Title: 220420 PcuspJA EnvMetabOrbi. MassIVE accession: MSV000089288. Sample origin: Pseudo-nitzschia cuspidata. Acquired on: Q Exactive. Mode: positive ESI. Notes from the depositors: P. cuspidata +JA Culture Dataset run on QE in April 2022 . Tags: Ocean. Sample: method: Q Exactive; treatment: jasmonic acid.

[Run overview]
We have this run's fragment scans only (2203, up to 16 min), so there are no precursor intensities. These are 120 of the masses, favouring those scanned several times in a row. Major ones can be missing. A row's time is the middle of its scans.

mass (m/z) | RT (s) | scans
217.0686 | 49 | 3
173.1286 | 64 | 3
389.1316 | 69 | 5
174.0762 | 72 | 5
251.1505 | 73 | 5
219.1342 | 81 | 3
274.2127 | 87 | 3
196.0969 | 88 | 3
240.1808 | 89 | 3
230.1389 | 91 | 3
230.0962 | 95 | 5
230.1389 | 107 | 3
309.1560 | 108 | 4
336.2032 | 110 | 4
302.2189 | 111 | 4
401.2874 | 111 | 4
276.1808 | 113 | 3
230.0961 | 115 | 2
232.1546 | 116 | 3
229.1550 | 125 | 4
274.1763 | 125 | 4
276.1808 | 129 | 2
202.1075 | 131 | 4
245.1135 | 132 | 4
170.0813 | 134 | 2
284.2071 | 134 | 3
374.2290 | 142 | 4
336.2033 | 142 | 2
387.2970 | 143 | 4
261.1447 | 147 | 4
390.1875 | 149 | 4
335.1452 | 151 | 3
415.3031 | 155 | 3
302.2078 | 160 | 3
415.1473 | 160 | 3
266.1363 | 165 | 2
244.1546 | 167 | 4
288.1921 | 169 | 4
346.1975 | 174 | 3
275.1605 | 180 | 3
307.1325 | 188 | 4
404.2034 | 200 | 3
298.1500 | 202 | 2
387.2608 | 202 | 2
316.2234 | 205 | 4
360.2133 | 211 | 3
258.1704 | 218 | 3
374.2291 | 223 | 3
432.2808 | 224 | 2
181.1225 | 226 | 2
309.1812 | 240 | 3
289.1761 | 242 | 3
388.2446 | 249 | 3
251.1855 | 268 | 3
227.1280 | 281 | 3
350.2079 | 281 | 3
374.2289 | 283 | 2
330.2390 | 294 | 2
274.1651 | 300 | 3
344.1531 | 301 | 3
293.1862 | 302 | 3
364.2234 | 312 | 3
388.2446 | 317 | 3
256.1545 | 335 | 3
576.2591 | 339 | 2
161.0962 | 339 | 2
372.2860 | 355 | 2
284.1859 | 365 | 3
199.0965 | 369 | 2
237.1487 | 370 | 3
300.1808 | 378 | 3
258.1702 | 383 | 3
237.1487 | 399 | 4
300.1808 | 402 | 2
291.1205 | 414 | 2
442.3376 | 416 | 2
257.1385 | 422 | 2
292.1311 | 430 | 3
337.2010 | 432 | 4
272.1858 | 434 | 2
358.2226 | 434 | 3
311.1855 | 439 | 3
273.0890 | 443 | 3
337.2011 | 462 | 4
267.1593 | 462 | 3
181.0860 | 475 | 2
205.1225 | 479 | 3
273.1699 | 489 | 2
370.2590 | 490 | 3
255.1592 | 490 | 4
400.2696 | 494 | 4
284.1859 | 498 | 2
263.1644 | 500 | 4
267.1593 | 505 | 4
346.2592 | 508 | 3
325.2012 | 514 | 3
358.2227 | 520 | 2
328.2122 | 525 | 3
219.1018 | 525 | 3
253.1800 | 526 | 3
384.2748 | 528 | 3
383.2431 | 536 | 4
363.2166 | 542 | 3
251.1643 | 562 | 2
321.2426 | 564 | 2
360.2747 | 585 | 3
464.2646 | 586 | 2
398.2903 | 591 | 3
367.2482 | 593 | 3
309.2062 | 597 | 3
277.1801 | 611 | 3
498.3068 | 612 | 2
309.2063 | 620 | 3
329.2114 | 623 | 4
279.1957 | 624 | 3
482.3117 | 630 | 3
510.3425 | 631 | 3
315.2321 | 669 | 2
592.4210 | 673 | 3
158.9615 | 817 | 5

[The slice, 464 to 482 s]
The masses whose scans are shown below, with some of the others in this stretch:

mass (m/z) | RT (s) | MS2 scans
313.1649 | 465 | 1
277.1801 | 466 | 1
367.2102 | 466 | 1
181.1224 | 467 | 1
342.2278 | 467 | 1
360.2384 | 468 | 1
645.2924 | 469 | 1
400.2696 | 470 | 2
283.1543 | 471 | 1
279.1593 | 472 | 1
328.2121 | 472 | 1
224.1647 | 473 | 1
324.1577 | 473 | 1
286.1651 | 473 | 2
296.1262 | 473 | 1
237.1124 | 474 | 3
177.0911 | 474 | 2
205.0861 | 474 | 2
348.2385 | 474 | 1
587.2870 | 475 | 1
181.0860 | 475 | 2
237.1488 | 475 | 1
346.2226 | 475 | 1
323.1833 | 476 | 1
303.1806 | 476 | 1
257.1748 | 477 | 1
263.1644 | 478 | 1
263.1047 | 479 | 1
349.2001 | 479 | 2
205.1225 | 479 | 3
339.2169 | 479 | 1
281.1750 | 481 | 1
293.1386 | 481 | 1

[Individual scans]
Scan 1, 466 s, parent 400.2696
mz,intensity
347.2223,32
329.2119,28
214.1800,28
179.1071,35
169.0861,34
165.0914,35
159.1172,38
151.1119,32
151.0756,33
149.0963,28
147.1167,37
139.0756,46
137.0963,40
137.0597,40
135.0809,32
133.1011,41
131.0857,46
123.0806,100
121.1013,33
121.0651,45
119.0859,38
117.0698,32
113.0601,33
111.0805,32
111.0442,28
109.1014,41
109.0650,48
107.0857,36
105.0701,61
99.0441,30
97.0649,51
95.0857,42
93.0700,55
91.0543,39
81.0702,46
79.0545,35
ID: The ion is C21H38NO6+. (p = 0.98).
Fragment ions:
347.2223 = C21H31O4+ (2 H2O + NH3 lost)
329.2119 = C21H29O3+
214.1800 = C12H24NO2+
179.1071 = C11H15O2+
169.0861 = C9H13O3+
165.0914 = C10H13O2+
159.1172 = C12H15+
151.1119 = C10H15O+
151.0756 = C9H11O2+
149.0963 = C10H13O+
147.1167 = C11H15+
139.0756 = C8H11O2+
137.0963 = C9H13O+
137.0597 = C8H9O2+
135.0809 = C9H11O+
131.0857 = C10H11+
121.0651 = C8H9O+
119.0859 = C9H11+
117.0698 = C9H9+
113.0601 = C6H9O2+
111.0805 = C7H11O+
111.0442 = C6H7O2+
109.1014 = C8H13+
109.0650 = C7H9O+
107.0857 = C8H11+
105.0701 = C8H9+
99.0441 = C5H7O2+
97.0649 = C6H9O+
95.0857 = C7H11+
93.0700 = C7H9+
91.0543 = C7H7+
81.0702 = C6H9+
79.0545 = C6H7+

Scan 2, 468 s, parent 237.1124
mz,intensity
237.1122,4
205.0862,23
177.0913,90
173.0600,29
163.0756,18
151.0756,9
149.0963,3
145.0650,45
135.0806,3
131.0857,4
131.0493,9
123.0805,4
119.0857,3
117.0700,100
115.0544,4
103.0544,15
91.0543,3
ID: The ion is C13H17O4+. (p = 1.00).
Fragment ions:
237.1122 = C13H17O4+ (precursor)
205.0862 = C12H13O3+ (CH4O lost)
177.0913 = C11H13O2+ (C2H4O2 lost)
173.0600 = C11H9O2+
163.0756 = C10H11O2+ (C3H6O2 lost)
151.0756 = C9H11O2+ (C4H6O2 lost)
145.0650 = C10H9O+ (C3H8O3 lost)
131.0493 = C9H7O+
117.0700 = C9H9+
115.0544 = C9H7+
103.0544 = C8H7+

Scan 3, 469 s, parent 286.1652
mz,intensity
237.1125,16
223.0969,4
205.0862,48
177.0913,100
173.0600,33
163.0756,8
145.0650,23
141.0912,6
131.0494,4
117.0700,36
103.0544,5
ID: Likely formula C14H20O5 ([M+NH4]+, ion C14H24NO5+). (p = 0.99).
Fragment ions:
237.1125 = C13H17O4+
205.0862 = C12H13O3+
177.0913 = C11H13O2+
173.0600 = C11H9O2+
145.0650 = C10H9O+
141.0912 = C8H13O2+
131.0494 = C9H7O+
117.0700 = C9H9+
103.0544 = C8H7+

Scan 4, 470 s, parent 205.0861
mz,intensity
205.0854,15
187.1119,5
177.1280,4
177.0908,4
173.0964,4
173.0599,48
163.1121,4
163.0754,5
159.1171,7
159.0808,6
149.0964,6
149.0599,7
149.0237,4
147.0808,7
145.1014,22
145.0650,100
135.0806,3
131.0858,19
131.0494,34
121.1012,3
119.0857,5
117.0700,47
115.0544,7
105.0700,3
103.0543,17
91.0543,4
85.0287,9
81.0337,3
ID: The ion is C12H13O3+. (p = 1.00).
Fragment ions:
205.0854 = C12H13O3+ (precursor)
177.0908 = C11H13O2+ (CO lost)
173.0599 = C11H9O2+ (CH4O lost)
163.0754 = C10H11O2+ (C2H2O lost)
159.0808 = C11H11O+ (CH2O2 lost)
149.0964 = C10H13O+ (C2O2 lost)
149.0599 = C9H9O2+ (C3H4O lost)
147.0808 = C10H11O+ (C2H2O2 lost)
145.0650 = C10H9O+ (C2H4O2 lost)
131.0858 = C10H11+ (C2H2O3 lost)
131.0494 = C9H7O+ (C3H6O2 lost)
119.0857 = C9H11+ (C3H2O3 lost)
117.0700 = C9H9+ (C3H4O3 lost)
115.0544 = C9H7+ (C3H6O3 lost)
103.0543 = C8H7+
85.0287 = C4H5O2+

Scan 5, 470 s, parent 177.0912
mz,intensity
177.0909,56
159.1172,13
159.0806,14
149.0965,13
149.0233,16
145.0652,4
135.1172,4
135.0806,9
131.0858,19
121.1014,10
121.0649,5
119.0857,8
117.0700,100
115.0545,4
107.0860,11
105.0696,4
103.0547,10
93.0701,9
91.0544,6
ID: The ion is C11H13O2+. (p = 1.00).
Fragment ions:
177.0909 = C11H13O2+ (precursor)
159.0806 = C11H11O+ (H2O lost)
149.0965 = C10H13O+ (CO lost)
145.0652 = C10H9O+ (CH4O lost)
135.0806 = C9H11O+ (C2H2O lost)
131.0858 = C10H11+ (CH2O2 lost)
121.0649 = C8H9O+ (C3H4O lost)
119.0857 = C9H11+ (C2H2O2 lost)
117.0700 = C9H9+ (C2H4O2 lost)
115.0545 = C9H7+ (C2H6O2 lost)
107.0860 = C8H11+ (C3H2O2 lost)
105.0696 = C8H9+ (C3H4O2 lost)
103.0547 = C8H7+ (C3H6O2 lost)
93.0701 = C7H9+ (C4H4O2 lost)
91.0544 = C7H7+ (C4H6O2 lost)

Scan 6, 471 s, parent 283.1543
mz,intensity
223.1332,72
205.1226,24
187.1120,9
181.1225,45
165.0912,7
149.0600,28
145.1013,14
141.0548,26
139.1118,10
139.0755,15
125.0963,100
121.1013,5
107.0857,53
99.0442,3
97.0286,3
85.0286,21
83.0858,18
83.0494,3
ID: The ion is C15H23O5+. (p = 1.00).
Fragment ions:
223.1332 = C13H19O3+ (C2H4O2 lost)
205.1226 = C13H17O2+ (C2H6O3 lost)
187.1120 = C13H15O+
181.1225 = C11H17O2+
165.0912 = C10H13O2+
149.0600 = C9H9O2+
145.1013 = C11H13+
141.0548 = C7H9O3+
139.1118 = C9H15O+
139.0755 = C8H11O2+
125.0963 = C8H13O+
107.0857 = C8H11+
85.0286 = C4H5O2+
83.0858 = C6H11+

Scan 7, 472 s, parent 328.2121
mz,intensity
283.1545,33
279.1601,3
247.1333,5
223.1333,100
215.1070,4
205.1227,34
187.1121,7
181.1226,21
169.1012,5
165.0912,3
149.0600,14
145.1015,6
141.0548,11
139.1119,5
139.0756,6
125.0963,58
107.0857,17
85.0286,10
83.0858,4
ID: Likely formula C17H26O5 ([M+NH4]+, ion C17H30NO5+). (p = 0.86).
Fragment ions:
283.1545 = C15H23O5+ (C2H7N lost)
247.1333 = C15H19O3+
223.1333 = C13H19O3+
215.1070 = C14H15O2+
181.1226 = C11H17O2+
169.1012 = C13H13+
149.0600 = C9H9O2+
145.1015 = C11H13+
141.0548 = C7H9O3+
139.1119 = C9H15O+
139.0756 = C8H11O2+
125.0963 = C8H13O+
107.0857 = C8H11+
85.0286 = C4H5O2+
83.0858 = C6H11+

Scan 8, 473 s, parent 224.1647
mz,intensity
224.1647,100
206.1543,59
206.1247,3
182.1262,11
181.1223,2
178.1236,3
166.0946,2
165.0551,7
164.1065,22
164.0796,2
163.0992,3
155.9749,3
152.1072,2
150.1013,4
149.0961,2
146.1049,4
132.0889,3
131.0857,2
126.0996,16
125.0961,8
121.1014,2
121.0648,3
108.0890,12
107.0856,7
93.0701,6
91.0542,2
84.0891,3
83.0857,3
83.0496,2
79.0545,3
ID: Likely formula C13H21NO2 ([M+H]+, ion C13H22NO2+). (p = 0.87).
Structure candidates for C13H21NO2 [M+H]+, most likely first:
5% CC(C)C=C1CC(C)(O)C2CCCN2C1=O
5% CC12CCC(C(=CNCCO)C1=O)C2(C)C (in silico)
90% not listed
Fragment ions:
224.1647 = C13H22NO2+ (precursor)
206.1543 = C13H20NO+ (H2O lost)
178.1236 = C11H16NO+ (C2H6O lost)
164.1065 = C10H14NO+ (C3H8O lost)
152.1072 = C9H14NO+ (C4H8O lost)
125.0961 = C8H13O+ (C5H9NO lost)
121.0648 = C8H9O+
107.0856 = C8H11+
93.0701 = C7H9+
83.0857 = C6H11+
79.0545 = C6H7+

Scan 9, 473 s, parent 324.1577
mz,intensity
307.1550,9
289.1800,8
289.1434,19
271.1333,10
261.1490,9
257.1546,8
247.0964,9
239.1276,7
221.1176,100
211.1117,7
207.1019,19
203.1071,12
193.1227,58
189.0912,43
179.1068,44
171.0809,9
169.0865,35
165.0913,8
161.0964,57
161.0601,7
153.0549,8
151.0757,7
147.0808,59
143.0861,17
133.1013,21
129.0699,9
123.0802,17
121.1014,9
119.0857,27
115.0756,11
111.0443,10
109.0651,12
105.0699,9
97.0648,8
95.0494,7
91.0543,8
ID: By mass alone: 169.0865 C9H13O3+, 165.0913 C10H13O2+, 153.0549 C8H9O3+, 151.0757 C9H11O2+, 143.0861 C11H11+, 129.0699 C10H9+, 119.0857 C9H11+, 115.0756 C6H11O2+, 111.0443 C6H7O2+, 109.0651 C7H9O+, 105.0699 C8H9+, 97.0648 C6H9O+, 95.0494 C6H7O+, 91.0543 C7H7+.

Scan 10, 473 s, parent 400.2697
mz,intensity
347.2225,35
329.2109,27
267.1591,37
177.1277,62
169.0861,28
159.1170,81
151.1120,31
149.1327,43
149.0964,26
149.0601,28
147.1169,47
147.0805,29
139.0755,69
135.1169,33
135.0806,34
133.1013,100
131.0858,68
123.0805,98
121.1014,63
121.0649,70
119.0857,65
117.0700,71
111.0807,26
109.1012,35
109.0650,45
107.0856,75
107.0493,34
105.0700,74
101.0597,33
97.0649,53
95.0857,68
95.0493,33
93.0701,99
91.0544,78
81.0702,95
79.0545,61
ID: The ion is C21H38NO6+. (p = 0.98).
Fragment ions:
347.2225 = C21H31O4+ (2 H2O + NH3 lost)
329.2109 = C21H29O3+
267.1591 = C15H23O4+
177.1277 = C12H17O+
169.0861 = C9H13O3+
159.1170 = C12H15+
151.1120 = C10H15O+
149.1327 = C11H17+
149.0964 = C10H13O+
149.0601 = C9H9O2+
147.1169 = C11H15+
147.0805 = C10H11O+
139.0755 = C8H11O2+
135.1169 = C10H15+
135.0806 = C9H11O+
131.0858 = C10H11+
121.0649 = C8H9O+
119.0857 = C9H11+
117.0700 = C9H9+
111.0807 = C7H11O+
109.1012 = C8H13+
109.0650 = C7H9O+
107.0856 = C8H11+
107.0493 = C7H7O+
105.0700 = C8H9+
101.0597 = C5H9O2+
97.0649 = C6H9O+
95.0857 = C7H11+
95.0493 = C6H7O+
93.0701 = C7H9+
91.0544 = C7H7+
81.0702 = C6H9+
79.0545 = C6H7+

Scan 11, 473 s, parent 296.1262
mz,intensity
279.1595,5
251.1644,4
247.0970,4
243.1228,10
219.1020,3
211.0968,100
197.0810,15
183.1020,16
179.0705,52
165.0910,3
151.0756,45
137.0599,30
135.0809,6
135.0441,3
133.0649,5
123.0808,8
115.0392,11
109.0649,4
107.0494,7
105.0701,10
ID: Tentative formulas, best first: C11H23NO6P+, score 0.50. By mass alone: 151.0756 C9H11O2+, 137.0599 C8H9O2+, 135.0809 C9H11O+, 115.0392 C5H7O3+, 107.0494 C7H7O+, 105.0701 C8H9+.

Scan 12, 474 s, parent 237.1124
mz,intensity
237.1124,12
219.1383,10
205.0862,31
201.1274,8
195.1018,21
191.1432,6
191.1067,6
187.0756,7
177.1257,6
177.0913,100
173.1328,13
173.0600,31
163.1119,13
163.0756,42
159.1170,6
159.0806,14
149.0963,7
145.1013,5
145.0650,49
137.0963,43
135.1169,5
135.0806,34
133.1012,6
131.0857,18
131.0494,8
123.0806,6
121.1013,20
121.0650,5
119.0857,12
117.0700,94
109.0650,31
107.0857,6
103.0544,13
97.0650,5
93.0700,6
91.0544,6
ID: The ion is C13H17O4+. (p = 1.00).
Fragment ions:
237.1124 = C13H17O4+ (precursor)
205.0862 = C12H13O3+ (CH4O lost)
195.1018 = C11H15O3+ (C2H2O lost)
191.1067 = C12H15O2+ (CH2O2 lost)
187.0756 = C12H11O2+
177.0913 = C11H13O2+ (C2H4O2 lost)
173.0600 = C11H9O2+
163.1119 = C11H15O+ (C2H2O3 lost)
163.0756 = C10H11O2+ (C3H6O2 lost)
159.1170 = C12H15+ (CH2O4 lost)
159.0806 = C11H11O+ (C2H6O3 lost)
149.0963 = C10H13O+ (C3H4O3 lost)
145.1013 = C11H13+ (C2H4O4 lost)
145.0650 = C10H9O+ (C3H8O3 lost)
137.0963 = C9H13O+
135.1169 = C10H15+
135.0806 = C9H11O+
131.0857 = C10H11+
131.0494 = C9H7O+
121.0650 = C8H9O+
119.0857 = C9H11+
117.0700 = C9H9+
109.0650 = C7H9O+
107.0857 = C8H11+
103.0544 = C8H7+
97.0650 = C6H9O+
93.0700 = C7H9+
91.0544 = C7H7+

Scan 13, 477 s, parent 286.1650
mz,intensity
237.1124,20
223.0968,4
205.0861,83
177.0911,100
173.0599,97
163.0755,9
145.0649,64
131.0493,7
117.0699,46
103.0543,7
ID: Likely formula C14H20O5 ([M+NH4]+, ion C14H24NO5+). (p = 0.99).
Fragment ions:
237.1124 = C13H17O4+
223.0968 = C12H15O4+
205.0861 = C12H13O3+
177.0911 = C11H13O2+
173.0599 = C11H9O2+
145.0649 = C10H9O+
131.0493 = C9H7O+
117.0699 = C9H9+
103.0543 = C8H7+

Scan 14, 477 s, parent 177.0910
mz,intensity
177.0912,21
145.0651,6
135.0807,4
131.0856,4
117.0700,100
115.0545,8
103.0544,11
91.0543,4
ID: The ion is C11H13O2+. (p = 1.00).
Fragment ions:
177.0912 = C11H13O2+ (precursor)
145.0651 = C10H9O+ (CH4O lost)
135.0807 = C9H11O+ (C2H2O lost)
131.0856 = C10H11+ (CH2O2 lost)
117.0700 = C9H9+ (C2H4O2 lost)
115.0545 = C9H7+ (C2H6O2 lost)
103.0544 = C8H7+ (C3H6O2 lost)

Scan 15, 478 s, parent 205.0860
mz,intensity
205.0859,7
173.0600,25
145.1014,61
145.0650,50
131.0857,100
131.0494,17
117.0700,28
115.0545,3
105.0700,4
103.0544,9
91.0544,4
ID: The ion is C12H13O3+. (p = 0.99).
Fragment ions:
205.0859 = C12H13O3+ (precursor)
173.0600 = C11H9O2+ (CH4O lost)
145.0650 = C10H9O+ (C2H4O2 lost)
131.0857 = C10H11+ (C2H2O3 lost)
131.0494 = C9H7O+ (C3H6O2 lost)
117.0700 = C9H9+ (C3H4O3 lost)
103.0544 = C8H7+
91.0544 = C7H7+

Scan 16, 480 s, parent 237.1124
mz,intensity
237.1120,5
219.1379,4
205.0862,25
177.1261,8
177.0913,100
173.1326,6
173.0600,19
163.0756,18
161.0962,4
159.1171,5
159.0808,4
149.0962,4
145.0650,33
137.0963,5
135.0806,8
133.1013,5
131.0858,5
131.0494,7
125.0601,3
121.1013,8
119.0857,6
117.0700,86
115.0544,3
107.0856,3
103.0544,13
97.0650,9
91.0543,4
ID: The ion is C13H17O4+. (p = 1.00).
Fragment ions:
237.1120 = C13H17O4+ (precursor)
205.0862 = C12H13O3+ (CH4O lost)
177.0913 = C11H13O2+ (C2H4O2 lost)
173.0600 = C11H9O2+
163.0756 = C10H11O2+ (C3H6O2 lost)
159.1171 = C12H15+ (CH2O4 lost)
145.0650 = C10H9O+ (C3H8O3 lost)
137.0963 = C9H13O+
135.0806 = C9H11O+
131.0858 = C10H11+
131.0494 = C9H7O+
119.0857 = C9H11+
117.0700 = C9H9+
103.0544 = C8H7+
97.0650 = C6H9O+
91.0543 = C7H7+

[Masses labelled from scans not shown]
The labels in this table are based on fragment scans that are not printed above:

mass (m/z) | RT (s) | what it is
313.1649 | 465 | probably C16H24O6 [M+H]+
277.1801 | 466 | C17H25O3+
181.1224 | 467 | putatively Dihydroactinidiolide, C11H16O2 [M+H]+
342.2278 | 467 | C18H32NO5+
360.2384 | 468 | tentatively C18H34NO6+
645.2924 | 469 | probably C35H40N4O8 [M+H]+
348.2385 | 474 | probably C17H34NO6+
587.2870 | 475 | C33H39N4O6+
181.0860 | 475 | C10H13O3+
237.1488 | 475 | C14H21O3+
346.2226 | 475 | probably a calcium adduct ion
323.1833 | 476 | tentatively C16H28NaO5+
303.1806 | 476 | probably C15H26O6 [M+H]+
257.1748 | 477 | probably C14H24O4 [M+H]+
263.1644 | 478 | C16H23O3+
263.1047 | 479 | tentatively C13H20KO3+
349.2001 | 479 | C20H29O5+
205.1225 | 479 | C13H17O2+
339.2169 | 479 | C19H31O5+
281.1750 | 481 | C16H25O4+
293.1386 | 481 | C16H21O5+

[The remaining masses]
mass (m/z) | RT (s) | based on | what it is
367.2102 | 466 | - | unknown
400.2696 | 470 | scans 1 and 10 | C21H38NO6+
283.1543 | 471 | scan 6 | C15H23O5+
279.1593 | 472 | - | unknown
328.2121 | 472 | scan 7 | probably C17H26O5 [M+NH4]+
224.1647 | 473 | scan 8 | probably C13H21NO2 [M+H]+
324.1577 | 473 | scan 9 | unknown
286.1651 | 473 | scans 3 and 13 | probably C14H20O5 [M+NH4]+
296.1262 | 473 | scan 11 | unknown
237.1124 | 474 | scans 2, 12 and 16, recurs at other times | C13H17O4+ (perhaps background, or a peak's tail)
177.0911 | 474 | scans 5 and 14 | C11H13O2+
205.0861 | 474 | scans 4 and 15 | C12H13O3+